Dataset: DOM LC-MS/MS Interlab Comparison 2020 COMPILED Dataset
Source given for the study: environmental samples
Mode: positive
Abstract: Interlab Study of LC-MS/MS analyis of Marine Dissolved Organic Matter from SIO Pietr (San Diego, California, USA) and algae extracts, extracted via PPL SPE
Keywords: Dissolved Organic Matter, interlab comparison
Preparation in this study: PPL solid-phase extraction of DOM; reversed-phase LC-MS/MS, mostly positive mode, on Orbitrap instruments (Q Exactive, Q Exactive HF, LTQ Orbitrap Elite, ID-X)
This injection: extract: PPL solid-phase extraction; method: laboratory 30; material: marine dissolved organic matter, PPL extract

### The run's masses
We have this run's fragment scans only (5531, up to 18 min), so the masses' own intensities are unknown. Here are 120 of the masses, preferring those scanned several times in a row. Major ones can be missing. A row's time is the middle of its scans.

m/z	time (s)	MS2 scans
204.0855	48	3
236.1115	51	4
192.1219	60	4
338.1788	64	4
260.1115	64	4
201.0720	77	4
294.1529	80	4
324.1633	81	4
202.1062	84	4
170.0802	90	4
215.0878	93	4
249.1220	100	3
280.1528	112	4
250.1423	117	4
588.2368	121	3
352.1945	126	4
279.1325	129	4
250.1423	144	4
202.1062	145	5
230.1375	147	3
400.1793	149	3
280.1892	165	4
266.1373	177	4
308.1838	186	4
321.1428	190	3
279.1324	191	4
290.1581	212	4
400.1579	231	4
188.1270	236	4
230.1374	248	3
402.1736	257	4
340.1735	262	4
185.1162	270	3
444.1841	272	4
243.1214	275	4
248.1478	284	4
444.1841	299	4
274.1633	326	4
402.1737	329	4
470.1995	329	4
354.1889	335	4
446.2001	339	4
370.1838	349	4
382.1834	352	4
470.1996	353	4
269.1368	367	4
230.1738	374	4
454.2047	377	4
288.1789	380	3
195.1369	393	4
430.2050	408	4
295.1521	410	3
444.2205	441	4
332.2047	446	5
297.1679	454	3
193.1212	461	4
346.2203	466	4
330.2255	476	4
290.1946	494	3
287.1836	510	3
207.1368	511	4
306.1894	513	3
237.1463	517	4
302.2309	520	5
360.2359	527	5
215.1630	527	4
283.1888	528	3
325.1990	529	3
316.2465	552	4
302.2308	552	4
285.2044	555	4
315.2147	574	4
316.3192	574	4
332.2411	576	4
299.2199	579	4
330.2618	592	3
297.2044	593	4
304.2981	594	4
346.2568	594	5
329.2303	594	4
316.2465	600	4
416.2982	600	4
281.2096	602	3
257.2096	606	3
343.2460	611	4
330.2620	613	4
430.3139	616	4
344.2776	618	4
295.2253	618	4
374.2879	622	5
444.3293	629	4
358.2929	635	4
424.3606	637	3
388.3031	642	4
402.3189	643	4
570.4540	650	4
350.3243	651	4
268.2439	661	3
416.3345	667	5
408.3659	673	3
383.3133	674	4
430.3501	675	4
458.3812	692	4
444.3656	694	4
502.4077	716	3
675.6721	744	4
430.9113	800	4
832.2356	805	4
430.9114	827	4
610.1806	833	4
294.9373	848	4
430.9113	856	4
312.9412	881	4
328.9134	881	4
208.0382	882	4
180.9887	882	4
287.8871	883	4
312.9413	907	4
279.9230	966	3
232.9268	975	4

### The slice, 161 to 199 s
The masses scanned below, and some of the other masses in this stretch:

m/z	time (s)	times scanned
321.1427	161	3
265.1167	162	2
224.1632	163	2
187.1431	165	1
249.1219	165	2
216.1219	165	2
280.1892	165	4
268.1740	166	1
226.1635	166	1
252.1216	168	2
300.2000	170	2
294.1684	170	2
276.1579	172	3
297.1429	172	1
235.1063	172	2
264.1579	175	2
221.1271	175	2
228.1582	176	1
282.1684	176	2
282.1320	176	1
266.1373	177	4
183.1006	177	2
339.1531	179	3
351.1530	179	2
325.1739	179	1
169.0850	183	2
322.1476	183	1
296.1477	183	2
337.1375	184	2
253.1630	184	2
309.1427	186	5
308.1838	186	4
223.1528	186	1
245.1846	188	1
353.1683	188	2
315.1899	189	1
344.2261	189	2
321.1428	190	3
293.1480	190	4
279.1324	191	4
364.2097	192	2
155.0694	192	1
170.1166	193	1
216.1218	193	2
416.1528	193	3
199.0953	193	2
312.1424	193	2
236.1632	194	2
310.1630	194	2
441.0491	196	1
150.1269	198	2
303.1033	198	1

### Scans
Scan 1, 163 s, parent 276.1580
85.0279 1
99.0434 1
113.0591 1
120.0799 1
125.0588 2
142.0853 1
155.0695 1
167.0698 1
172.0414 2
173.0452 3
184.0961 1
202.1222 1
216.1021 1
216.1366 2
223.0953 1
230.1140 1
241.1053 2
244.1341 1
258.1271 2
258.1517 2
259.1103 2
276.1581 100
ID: Ion formula probably C16H22NO3+.
Peak assignments:
  276.1581: precursor
  216.1366: C14H18NO+ loss of C2H4O2
  202.1222: C13H16NO+ loss of C3H6O2
  184.0961: C9H14NO3+ loss of C7H8
  173.0452: C10H7NO2+•
  167.0698: C9H11O3+
  155.0695: C8H11O3+
  142.0853: C7H12NO2+
  125.0588: C7H9O2+
  120.0799: C8H10N+
  113.0591: C6H9O2+
  99.0434: C5H7O2+
  85.0279: C4H5O2+

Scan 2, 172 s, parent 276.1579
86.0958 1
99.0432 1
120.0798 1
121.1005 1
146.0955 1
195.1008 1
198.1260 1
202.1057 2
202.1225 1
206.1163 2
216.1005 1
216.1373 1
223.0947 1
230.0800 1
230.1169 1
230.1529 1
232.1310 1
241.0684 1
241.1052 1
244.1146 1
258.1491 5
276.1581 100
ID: Ion C16H22NO3+, likely [M+H]+ of C16H21NO3; structure open.
Ranked candidates for C16H21NO3 [M+H]+:
  0.14 Annotine, CC12CC34C5CCCN3CC=CC4(O)C1CC5OC2=O
  0.86 not listed
Peak assignments:
  276.1581: precursor
  232.1310: C14H18NO2+ loss of C2H4O
  230.1529: C15H20NO+ loss of CH2O2
  230.1169: C14H16NO2+ loss of C2H6O
  216.1373: C14H18NO+ loss of C2H4O2
  216.1005: C13H14NO2+ loss of C3H8O
  206.1163: C12H16NO2+ loss of C4H6O
  198.1260: C14H16N+ loss of C2H6O3
  195.1008: C11H15O3+ loss of C5H7N
  146.0955: C10H12N+
  121.1005: C9H13+
  120.0798: C8H10N+
  99.0432: C5H7O2+
  86.0958: C5H12N+

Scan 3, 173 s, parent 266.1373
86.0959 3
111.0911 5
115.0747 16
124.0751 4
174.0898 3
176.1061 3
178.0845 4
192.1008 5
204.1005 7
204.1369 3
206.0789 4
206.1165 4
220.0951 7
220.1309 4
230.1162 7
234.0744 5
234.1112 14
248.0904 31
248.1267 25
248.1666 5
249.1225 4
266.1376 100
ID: Composition C14H20NO4+; not identified further.
Peak assignments:
  266.1376: precursor
  248.1267: C14H18NO3+ loss of H2O
  234.1112: C13H16NO3+ loss of CH4O
  230.1162: C14H16NO2+ loss of 2 H2O
  220.1309: C13H18NO2+ loss of CH2O2
  220.0951: C12H14NO3+ loss of C2H6O
  206.1165: C12H16NO2+ loss of C2H4O2
  204.1369: C13H18NO+ loss of CH2O3
  204.1005: C12H14NO2+ loss of C2H6O2
  192.1008: C11H14NO2+ loss of C3H6O2
  178.0845: C10H12NO2+ loss of C4H8O2
  176.1061: C11H14NO+ loss of C3H6O3
  174.0898: C11H12NO+ loss of C3H8O3
  124.0751: C7H10NO+
  115.0747: C6H11O2+
  86.0959: C5H12N+

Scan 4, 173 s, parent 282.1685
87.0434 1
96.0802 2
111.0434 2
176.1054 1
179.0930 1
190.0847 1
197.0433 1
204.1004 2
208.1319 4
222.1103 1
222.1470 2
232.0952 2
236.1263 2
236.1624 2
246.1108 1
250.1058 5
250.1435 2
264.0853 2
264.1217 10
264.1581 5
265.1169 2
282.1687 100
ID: Ion C15H24NO4+, likely [M+H]+ of C15H23NO4; structure open.

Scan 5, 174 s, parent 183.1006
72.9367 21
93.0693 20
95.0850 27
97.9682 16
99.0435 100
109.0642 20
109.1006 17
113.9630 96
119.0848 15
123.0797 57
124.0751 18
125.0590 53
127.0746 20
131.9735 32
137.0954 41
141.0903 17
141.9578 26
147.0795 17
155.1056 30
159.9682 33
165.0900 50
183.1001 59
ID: Ion C10H15O3+, likely [M+H]+ of C10H14O3; structure open.
Peak assignments:
  183.1001: precursor
  165.0900: C10H13O2+ loss of H2O
  155.1056: C9H15O2+ loss of CO
  147.0795: C10H11O+ loss of 2 H2O
  141.0903: C8H13O2+ loss of C2H2O
  137.0954: C9H13O+ loss of CH2O2
  127.0746: C7H11O2+ loss of C3H4O
  125.0590: C7H9O2+ loss of C3H6O
  123.0797: C8H11O+ loss of C2H4O2
  119.0848: C9H11+ loss of CH2O2 + H2O
  109.1006: C8H13+ loss of C2H2O3
  109.0642: C7H9O+ loss of C3H6O2
  99.0435: C5H7O2+ loss of C5H8O
  95.0850: C7H11+ loss of C3H4O3
  93.0693: C7H9+ loss of C3H6O3

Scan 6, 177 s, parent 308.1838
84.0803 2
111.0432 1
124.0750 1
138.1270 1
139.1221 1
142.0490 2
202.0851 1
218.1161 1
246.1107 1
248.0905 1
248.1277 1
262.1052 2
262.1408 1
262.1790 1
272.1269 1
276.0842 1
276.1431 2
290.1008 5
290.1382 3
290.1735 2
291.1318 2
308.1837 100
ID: Ion formula probably C17H26NO4+.
Peak assignments:
  308.1837: precursor
  290.1735: C17H24NO3+ loss of H2O
  262.1790: C16H24NO2+ loss of CH2O2
  246.1107: C14H16NO3+
  218.1161: C13H16NO2+ loss of C4H10O2
  142.0490: C6H8NO3+
  138.1270: C9H16N+
  124.0750: C7H10NO+
  111.0432: C6H7O2+
  84.0803: C5H10N+

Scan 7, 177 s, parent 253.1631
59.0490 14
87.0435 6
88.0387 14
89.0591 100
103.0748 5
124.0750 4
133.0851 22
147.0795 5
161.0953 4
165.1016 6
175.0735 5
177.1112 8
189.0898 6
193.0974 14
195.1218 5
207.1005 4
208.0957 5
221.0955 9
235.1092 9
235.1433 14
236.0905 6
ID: Small ions: 133.0851 C6H13O3+, 103.0748 C5H11O2+, 89.0591 C4H9O2+, 88.0387 C3H6NO2+, 59.0490 C3H7O+. Possible markers: 133.0851 (polyethylene glycol unit), 89.0591 (polyethylene glycol unit).

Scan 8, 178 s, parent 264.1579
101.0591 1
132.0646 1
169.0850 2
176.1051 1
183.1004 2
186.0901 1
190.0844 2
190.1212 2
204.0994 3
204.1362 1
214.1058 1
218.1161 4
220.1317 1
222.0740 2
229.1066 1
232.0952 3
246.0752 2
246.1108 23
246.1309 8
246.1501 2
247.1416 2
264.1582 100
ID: Ion formula probably C15H22NO3+.

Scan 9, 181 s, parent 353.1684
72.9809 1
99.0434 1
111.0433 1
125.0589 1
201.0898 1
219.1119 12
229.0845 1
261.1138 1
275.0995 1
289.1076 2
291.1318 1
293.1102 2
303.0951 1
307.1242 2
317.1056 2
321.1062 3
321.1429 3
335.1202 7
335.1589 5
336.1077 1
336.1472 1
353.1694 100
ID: Ion formula probably C17H25N2O6+. Another ion of the same compound would help confirm this.

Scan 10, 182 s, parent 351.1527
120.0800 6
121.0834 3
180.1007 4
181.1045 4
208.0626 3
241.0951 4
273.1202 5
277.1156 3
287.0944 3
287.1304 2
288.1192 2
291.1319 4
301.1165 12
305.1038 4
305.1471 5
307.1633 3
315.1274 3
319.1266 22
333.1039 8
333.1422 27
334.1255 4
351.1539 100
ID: Ion formula probably C17H23N2O6+.
Peak assignments:
  351.1539: precursor
  334.1255: C17H20NO6+ loss of NH3
  333.1422: C17H21N2O5+ loss of H2O
  319.1266: C16H19N2O5+ loss of CH4O
  307.1633: C16H23N2O4+ loss of CO2
  305.1471: C16H21N2O4+ loss of CH2O2
  301.1165: C16H17N2O4+
  291.1319: C15H19N2O4+ loss of C2H4O2
  241.0951: C14H13N2O2+
  180.1007: C10H14NO2+
  120.0800: C8H10N+

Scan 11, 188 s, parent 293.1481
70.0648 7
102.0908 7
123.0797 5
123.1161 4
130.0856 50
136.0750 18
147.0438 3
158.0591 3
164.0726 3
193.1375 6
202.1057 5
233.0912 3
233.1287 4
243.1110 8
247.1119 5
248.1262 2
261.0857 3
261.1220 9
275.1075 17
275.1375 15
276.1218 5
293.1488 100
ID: Composition C15H21N2O4+; not identified further. Likely class: Carboxylic acids and derivatives. Possibly formed in the source.
Peak assignments:
  293.1488: precursor
  276.1218: C15H18NO4+ loss of NH3
  275.1375: C15H19N2O3+ loss of H2O
  261.1220: C14H17N2O3+ loss of CH4O
  248.1262: C14H18NO3+ loss of CH3NO
  243.1110: C14H15N2O2+
  233.0912: C12H13N2O3+ loss of C3H8O
  202.1057: C9H16NO4+ loss of C6H5N
  158.0591: C10H8NO+
  147.0438: C9H7O2+
  136.0750: C8H10NO+
  130.0856: C6H12NO2+
  123.1161: C9H15+
  123.0797: C8H11O+
  102.0908: C5H12NO+
  70.0648: C4H8N+

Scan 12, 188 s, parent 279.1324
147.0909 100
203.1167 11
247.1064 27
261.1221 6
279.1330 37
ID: Composition C14H19N2O4+; not identified further. Likely class: Nucleoside and nucleotide analogues.
Peak assignments:
  279.1330: precursor
  261.1221: C14H17N2O3+ loss of H2O
  247.1064: C13H15N2O3+ loss of CH4O
  203.1167: C12H15N2O+ loss of C2H4O3
  147.0909: C9H11N2+

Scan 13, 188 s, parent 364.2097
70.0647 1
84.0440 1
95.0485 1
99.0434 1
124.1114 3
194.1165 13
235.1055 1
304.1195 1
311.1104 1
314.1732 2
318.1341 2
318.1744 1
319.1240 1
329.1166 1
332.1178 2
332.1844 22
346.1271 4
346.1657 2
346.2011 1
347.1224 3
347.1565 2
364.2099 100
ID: Ion C20H30NO5+, likely [M+H]+ of C20H29NO5; structure open.
Peak assignments:
  364.2099: precursor
  332.1844: C19H26NO4+ loss of CH4O
  314.1732: C19H24NO3+
  194.1165: C11H16NO2+
  124.1114: C8H14N+
  99.0434: C5H7O2+
  95.0485: C6H7O+
  84.0440: C4H6NO+
  70.0647: C4H8N+

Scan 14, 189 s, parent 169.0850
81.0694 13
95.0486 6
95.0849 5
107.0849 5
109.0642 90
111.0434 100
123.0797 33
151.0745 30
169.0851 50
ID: Composition C9H13O3+; not identified further.
Ranked candidates for C9H12O3 [M+H]+:
  0.18 3-methyl-2-(3-oxobutyl)-2H-furan-5-one, CC(=O)CCC1OC(=O)C=C1C
  0.04 Epoxyoxophorone, CC1(C)CC(=O)C2OC2(C)C1=O
  0.03 2-(3-oxobutyl)cyclopentane-1,3-dione, CC(=O)CCC1C(=O)CCC1=O
  0.03 CC(=O)CCC1=C(C)COC1=O (in silico)
  0.72 not listed
Peak assignments:
  169.0851: precursor
  151.0745: C9H11O2+ loss of H2O
  123.0797: C8H11O+ loss of CH2O2
  111.0434: C6H7O2+ loss of C3H6O
  109.0642: C7H9O+ loss of C2H4O2
  107.0849: C8H11+ loss of CH2O3
  95.0849: C7H11+ loss of C2H2O3
  95.0486: C6H7O+ loss of C3H6O2
  81.0694: C6H9+ loss of C3H4O3

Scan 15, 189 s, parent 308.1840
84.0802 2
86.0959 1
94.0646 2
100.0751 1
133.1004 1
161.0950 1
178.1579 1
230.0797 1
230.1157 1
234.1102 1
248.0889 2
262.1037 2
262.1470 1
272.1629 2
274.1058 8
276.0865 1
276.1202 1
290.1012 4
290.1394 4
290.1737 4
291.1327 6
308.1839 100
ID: Ion formula probably C17H26NO4+. This scan alone may not settle the call.

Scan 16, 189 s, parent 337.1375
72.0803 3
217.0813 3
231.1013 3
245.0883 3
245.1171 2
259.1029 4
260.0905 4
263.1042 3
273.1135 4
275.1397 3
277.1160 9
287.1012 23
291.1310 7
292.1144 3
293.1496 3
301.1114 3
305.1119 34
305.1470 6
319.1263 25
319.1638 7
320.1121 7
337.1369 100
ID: Composition C16H21N2O6+; not identified further.
Peak assignments:
  337.1369: precursor
  319.1263: C16H19N2O5+ loss of H2O
  305.1119: C15H17N2O5+ loss of CH4O
  287.1012: C15H15N2O4+
  277.1160: C14H17N2O4+ loss of C2H4O2
  260.0905: C14H14NO4+ loss of C2H7NO2
  259.1029: C11H17NO6+•
  217.0813: C8H13N2O5+
  72.0803: C4H10N+

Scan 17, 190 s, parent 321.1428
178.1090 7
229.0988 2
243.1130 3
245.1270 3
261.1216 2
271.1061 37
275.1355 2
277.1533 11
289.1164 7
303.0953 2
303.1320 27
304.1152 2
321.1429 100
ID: Ion C16H21N2O5+, likely [M+H]+ of C16H20N2O5; structure open.
Peak assignments:
  321.1429: precursor
  304.1152: C16H18NO5+ loss of NH3
  303.1320: C16H19N2O4+ loss of H2O
  289.1164: C15H17N2O4+ loss of CH4O
  277.1533: C15H21N2O3+ loss of CO2
  271.1061: C15H15N2O3+
  261.1216: C14H17N2O3+ loss of C2H4O2
  245.1270: C14H17N2O2+ loss of C2H4O3
  178.1090: C10H14N2O+•

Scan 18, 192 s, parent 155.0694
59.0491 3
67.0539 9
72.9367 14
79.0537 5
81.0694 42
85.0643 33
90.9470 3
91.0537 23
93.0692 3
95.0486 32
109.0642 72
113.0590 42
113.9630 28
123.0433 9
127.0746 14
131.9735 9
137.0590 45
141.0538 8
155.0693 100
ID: Composition C8H11O3+; not identified further. Possibly formed in the source.
Peak assignments:
  155.0693: precursor
  141.0538: C7H9O3+ loss of CH2
  137.0590: C8H9O2+ loss of H2O
  127.0746: C7H11O2+ loss of CO
  123.0433: C7H7O2+ loss of CH4O
  113.0590: C6H9O2+ loss of C2H2O
  109.0642: C7H9O+ loss of CH2O2
  95.0486: C6H7O+ loss of C2H4O2
  93.0692: C7H9+ loss of CH2O3
  91.0537: C7H7+ loss of CH2O2 + H2O
  85.0643: C5H9O+ loss of C3H2O2
  81.0694: C6H9+ loss of C2H2O3
  79.0537: C6H7+ loss of C2H4O3
  67.0539: C5H7+ loss of C3H4O3
  59.0491: C3H7O+ loss of C5H4O2

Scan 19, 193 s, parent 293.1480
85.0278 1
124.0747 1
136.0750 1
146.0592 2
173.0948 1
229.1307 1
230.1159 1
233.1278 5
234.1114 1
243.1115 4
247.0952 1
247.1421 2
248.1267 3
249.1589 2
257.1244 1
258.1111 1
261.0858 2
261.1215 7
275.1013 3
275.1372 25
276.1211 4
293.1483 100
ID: Composition C15H21N2O4+; not identified further.
Peak assignments:
  293.1483: precursor
  276.1211: C15H18NO4+ loss of NH3
  275.1372: C15H19N2O3+ loss of H2O
  261.1215: C14H17N2O3+ loss of CH4O
  258.1111: C15H16NO3+ loss of H2O + NH3
  249.1589: C14H21N2O2+ loss of CO2
  248.1267: C14H18NO3+ loss of CH3NO
  247.1421: C14H19N2O2+ loss of CH2O2
  247.0952: C14H15O4+ loss of CH6N2
  243.1115: C14H15N2O2+
  234.1114: C13H16NO3+ loss of C2H5NO
  233.1278: C13H17N2O2+ loss of C2H4O2
  230.1159: C14H16NO2+ loss of CH5NO2
  173.0948: C12H13O+
  146.0592: C9H8NO+
  136.0750: C8H10NO+
  124.0747: C7H10NO+
  85.0278: C4H5O2+

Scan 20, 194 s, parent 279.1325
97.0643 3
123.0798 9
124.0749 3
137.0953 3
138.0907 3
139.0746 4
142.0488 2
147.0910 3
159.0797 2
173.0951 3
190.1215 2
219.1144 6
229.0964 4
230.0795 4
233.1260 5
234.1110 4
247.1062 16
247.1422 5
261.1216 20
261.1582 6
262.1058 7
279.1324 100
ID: Ion formula probably C14H19N2O4+. Possibly formed in the source.
Peak assignments:
  279.1324: precursor
  262.1058: C14H16NO4+ loss of NH3
  261.1216: C14H17N2O3+ loss of H2O
  247.1062: C13H15N2O3+ loss of CH4O
  234.1110: C13H16NO3+ loss of CH3NO
  230.0795: C13H12NO3+
  229.0964: C13H13N2O2+
  190.1215: C12H16NO+ loss of C2H3NO3
  173.0951: C12H13O+
  159.0797: C11H11O+
  147.0910: C9H11N2+
  142.0488: C6H8NO3+
  139.0746: C8H11O2+
  138.0907: C8H12NO+
  137.0953: C9H13O+
  124.0749: C7H10NO+
  123.0798: C8H11O+
  97.0643: C6H9O+

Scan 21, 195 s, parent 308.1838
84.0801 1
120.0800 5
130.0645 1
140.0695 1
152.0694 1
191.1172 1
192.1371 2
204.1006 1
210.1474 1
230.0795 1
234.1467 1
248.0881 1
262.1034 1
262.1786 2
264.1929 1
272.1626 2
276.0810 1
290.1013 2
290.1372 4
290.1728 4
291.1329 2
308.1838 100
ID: Composition C17H26NO4+; not identified further.
Ranked candidates for C17H25NO4 [M+H]+:
  0.10 CC(C)CC(CC(=O)C(O)C(N)Cc1ccccc1)C(=O)O
  0.90 not listed
Peak assignments:
  308.1838: precursor
  290.1728: C17H24NO3+ loss of H2O
  272.1626: C17H22NO2+ loss of 2 H2O
  262.1786: C16H24NO2+ loss of CH2O2
  234.1467: C14H20NO2+ loss of C3H6O2
  210.1474: C12H20NO2+ loss of C5H6O2
  204.1006: C12H14NO2+
  192.1371: C12H18NO+
  152.0694: C8H10NO2+
  140.0695: C7H10NO2+
  130.0645: C9H8N+
  120.0800: C8H10N+
  84.0801: C5H10N+

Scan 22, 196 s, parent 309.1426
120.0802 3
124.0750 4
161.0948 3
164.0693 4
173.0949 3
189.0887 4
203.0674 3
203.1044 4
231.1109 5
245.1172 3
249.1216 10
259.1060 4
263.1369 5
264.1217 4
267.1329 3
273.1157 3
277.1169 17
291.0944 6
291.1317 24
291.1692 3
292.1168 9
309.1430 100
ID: Ion formula probably C15H21N2O5+.
Peak assignments:
  309.1430: precursor
  292.1168: C15H18NO5+ loss of NH3
  291.1317: C15H19N2O4+ loss of H2O
  277.1169: C14H17N2O4+ loss of CH4O
  267.1329: C13H19N2O4+ loss of C2H2O
  264.1217: C14H18NO4+ loss of CH3NO
  263.1369: C14H19N2O3+ loss of CH2O2
  259.1060: C14H15N2O3+
  249.1216: C13H17N2O3+ loss of C2H4O2
  231.1109: C13H15N2O2+ loss of C2H6O3
  173.0949: C12H13O+
  164.0693: C9H10NO2+
  161.0948: C11H13O+
  124.0750: C7H10NO+
  120.0802: C8H10N+

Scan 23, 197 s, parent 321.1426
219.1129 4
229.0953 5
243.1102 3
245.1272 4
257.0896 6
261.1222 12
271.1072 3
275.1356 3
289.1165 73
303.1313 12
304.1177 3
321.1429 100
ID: Composition C16H21N2O5+; not identified further.
Peak assignments:
  321.1429: precursor
  303.1313: C16H19N2O4+ loss of H2O
  289.1165: C15H17N2O4+ loss of CH4O
  261.1222: C14H17N2O3+ loss of C2H4O2
  257.0896: C14H13N2O3+
  245.1272: C14H17N2O2+ loss of C2H4O3
  229.0953: C13H13N2O2+ loss of C3H8O3

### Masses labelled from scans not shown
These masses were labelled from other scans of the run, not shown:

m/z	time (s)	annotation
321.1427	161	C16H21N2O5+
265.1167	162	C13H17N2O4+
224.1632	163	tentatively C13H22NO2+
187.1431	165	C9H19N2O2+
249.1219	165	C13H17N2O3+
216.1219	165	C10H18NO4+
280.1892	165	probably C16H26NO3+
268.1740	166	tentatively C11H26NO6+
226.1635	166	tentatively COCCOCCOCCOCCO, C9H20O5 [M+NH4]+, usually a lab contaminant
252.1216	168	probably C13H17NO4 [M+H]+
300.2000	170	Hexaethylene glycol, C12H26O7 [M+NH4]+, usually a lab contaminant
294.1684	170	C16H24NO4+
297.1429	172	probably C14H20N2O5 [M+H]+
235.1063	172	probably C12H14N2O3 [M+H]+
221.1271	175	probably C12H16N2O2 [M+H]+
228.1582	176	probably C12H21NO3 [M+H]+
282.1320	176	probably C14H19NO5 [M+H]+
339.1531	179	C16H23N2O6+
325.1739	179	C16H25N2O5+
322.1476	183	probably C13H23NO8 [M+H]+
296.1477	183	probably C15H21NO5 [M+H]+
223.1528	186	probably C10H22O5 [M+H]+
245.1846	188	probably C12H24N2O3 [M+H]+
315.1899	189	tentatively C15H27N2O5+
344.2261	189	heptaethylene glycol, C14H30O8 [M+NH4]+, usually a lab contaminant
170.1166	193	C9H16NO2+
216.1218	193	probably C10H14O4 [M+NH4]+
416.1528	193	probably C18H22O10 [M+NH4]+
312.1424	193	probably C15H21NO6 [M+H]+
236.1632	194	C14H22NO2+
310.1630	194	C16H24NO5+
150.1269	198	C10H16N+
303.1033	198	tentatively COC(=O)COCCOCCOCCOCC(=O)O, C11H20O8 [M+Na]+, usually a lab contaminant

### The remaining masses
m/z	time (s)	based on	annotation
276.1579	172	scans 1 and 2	probably C16H21NO3 [M+H]+
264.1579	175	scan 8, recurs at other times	tentatively C15H22NO3+ (perhaps background, or a peak's tail)
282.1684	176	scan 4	probably C15H23NO4 [M+H]+
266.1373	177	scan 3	C14H20NO4+
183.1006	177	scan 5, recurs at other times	probably C10H14O3 [M+H]+ (perhaps background, or a peak's tail)
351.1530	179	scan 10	tentatively C17H23N2O6+
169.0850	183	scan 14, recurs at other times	C9H13O3+ (perhaps background, or a peak's tail)
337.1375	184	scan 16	C16H21N2O6+
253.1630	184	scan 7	unknown
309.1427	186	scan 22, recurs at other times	tentatively C15H21N2O5+ (perhaps background, or a peak's tail)
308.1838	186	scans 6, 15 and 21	tentatively C17H26NO4+
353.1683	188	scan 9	tentatively C17H25N2O6+
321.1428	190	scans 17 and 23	probably C16H20N2O5 [M+H]+
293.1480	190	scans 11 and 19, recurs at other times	C15H21N2O4+ (perhaps background, or a peak's tail)
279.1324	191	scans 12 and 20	C14H19N2O4+
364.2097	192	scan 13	probably C20H29NO5 [M+H]+
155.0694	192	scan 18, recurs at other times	C8H11O3+ (perhaps background, or a peak's tail)
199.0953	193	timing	probably [M+H]+ of the molecule that gives 216.1218 (C10H14O4)
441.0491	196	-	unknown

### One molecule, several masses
- At 193 s, 2 masses probably come from one molecule, C10H14O4: 216.1218 [M+NH4]+ and 199.0953 [M+H]+.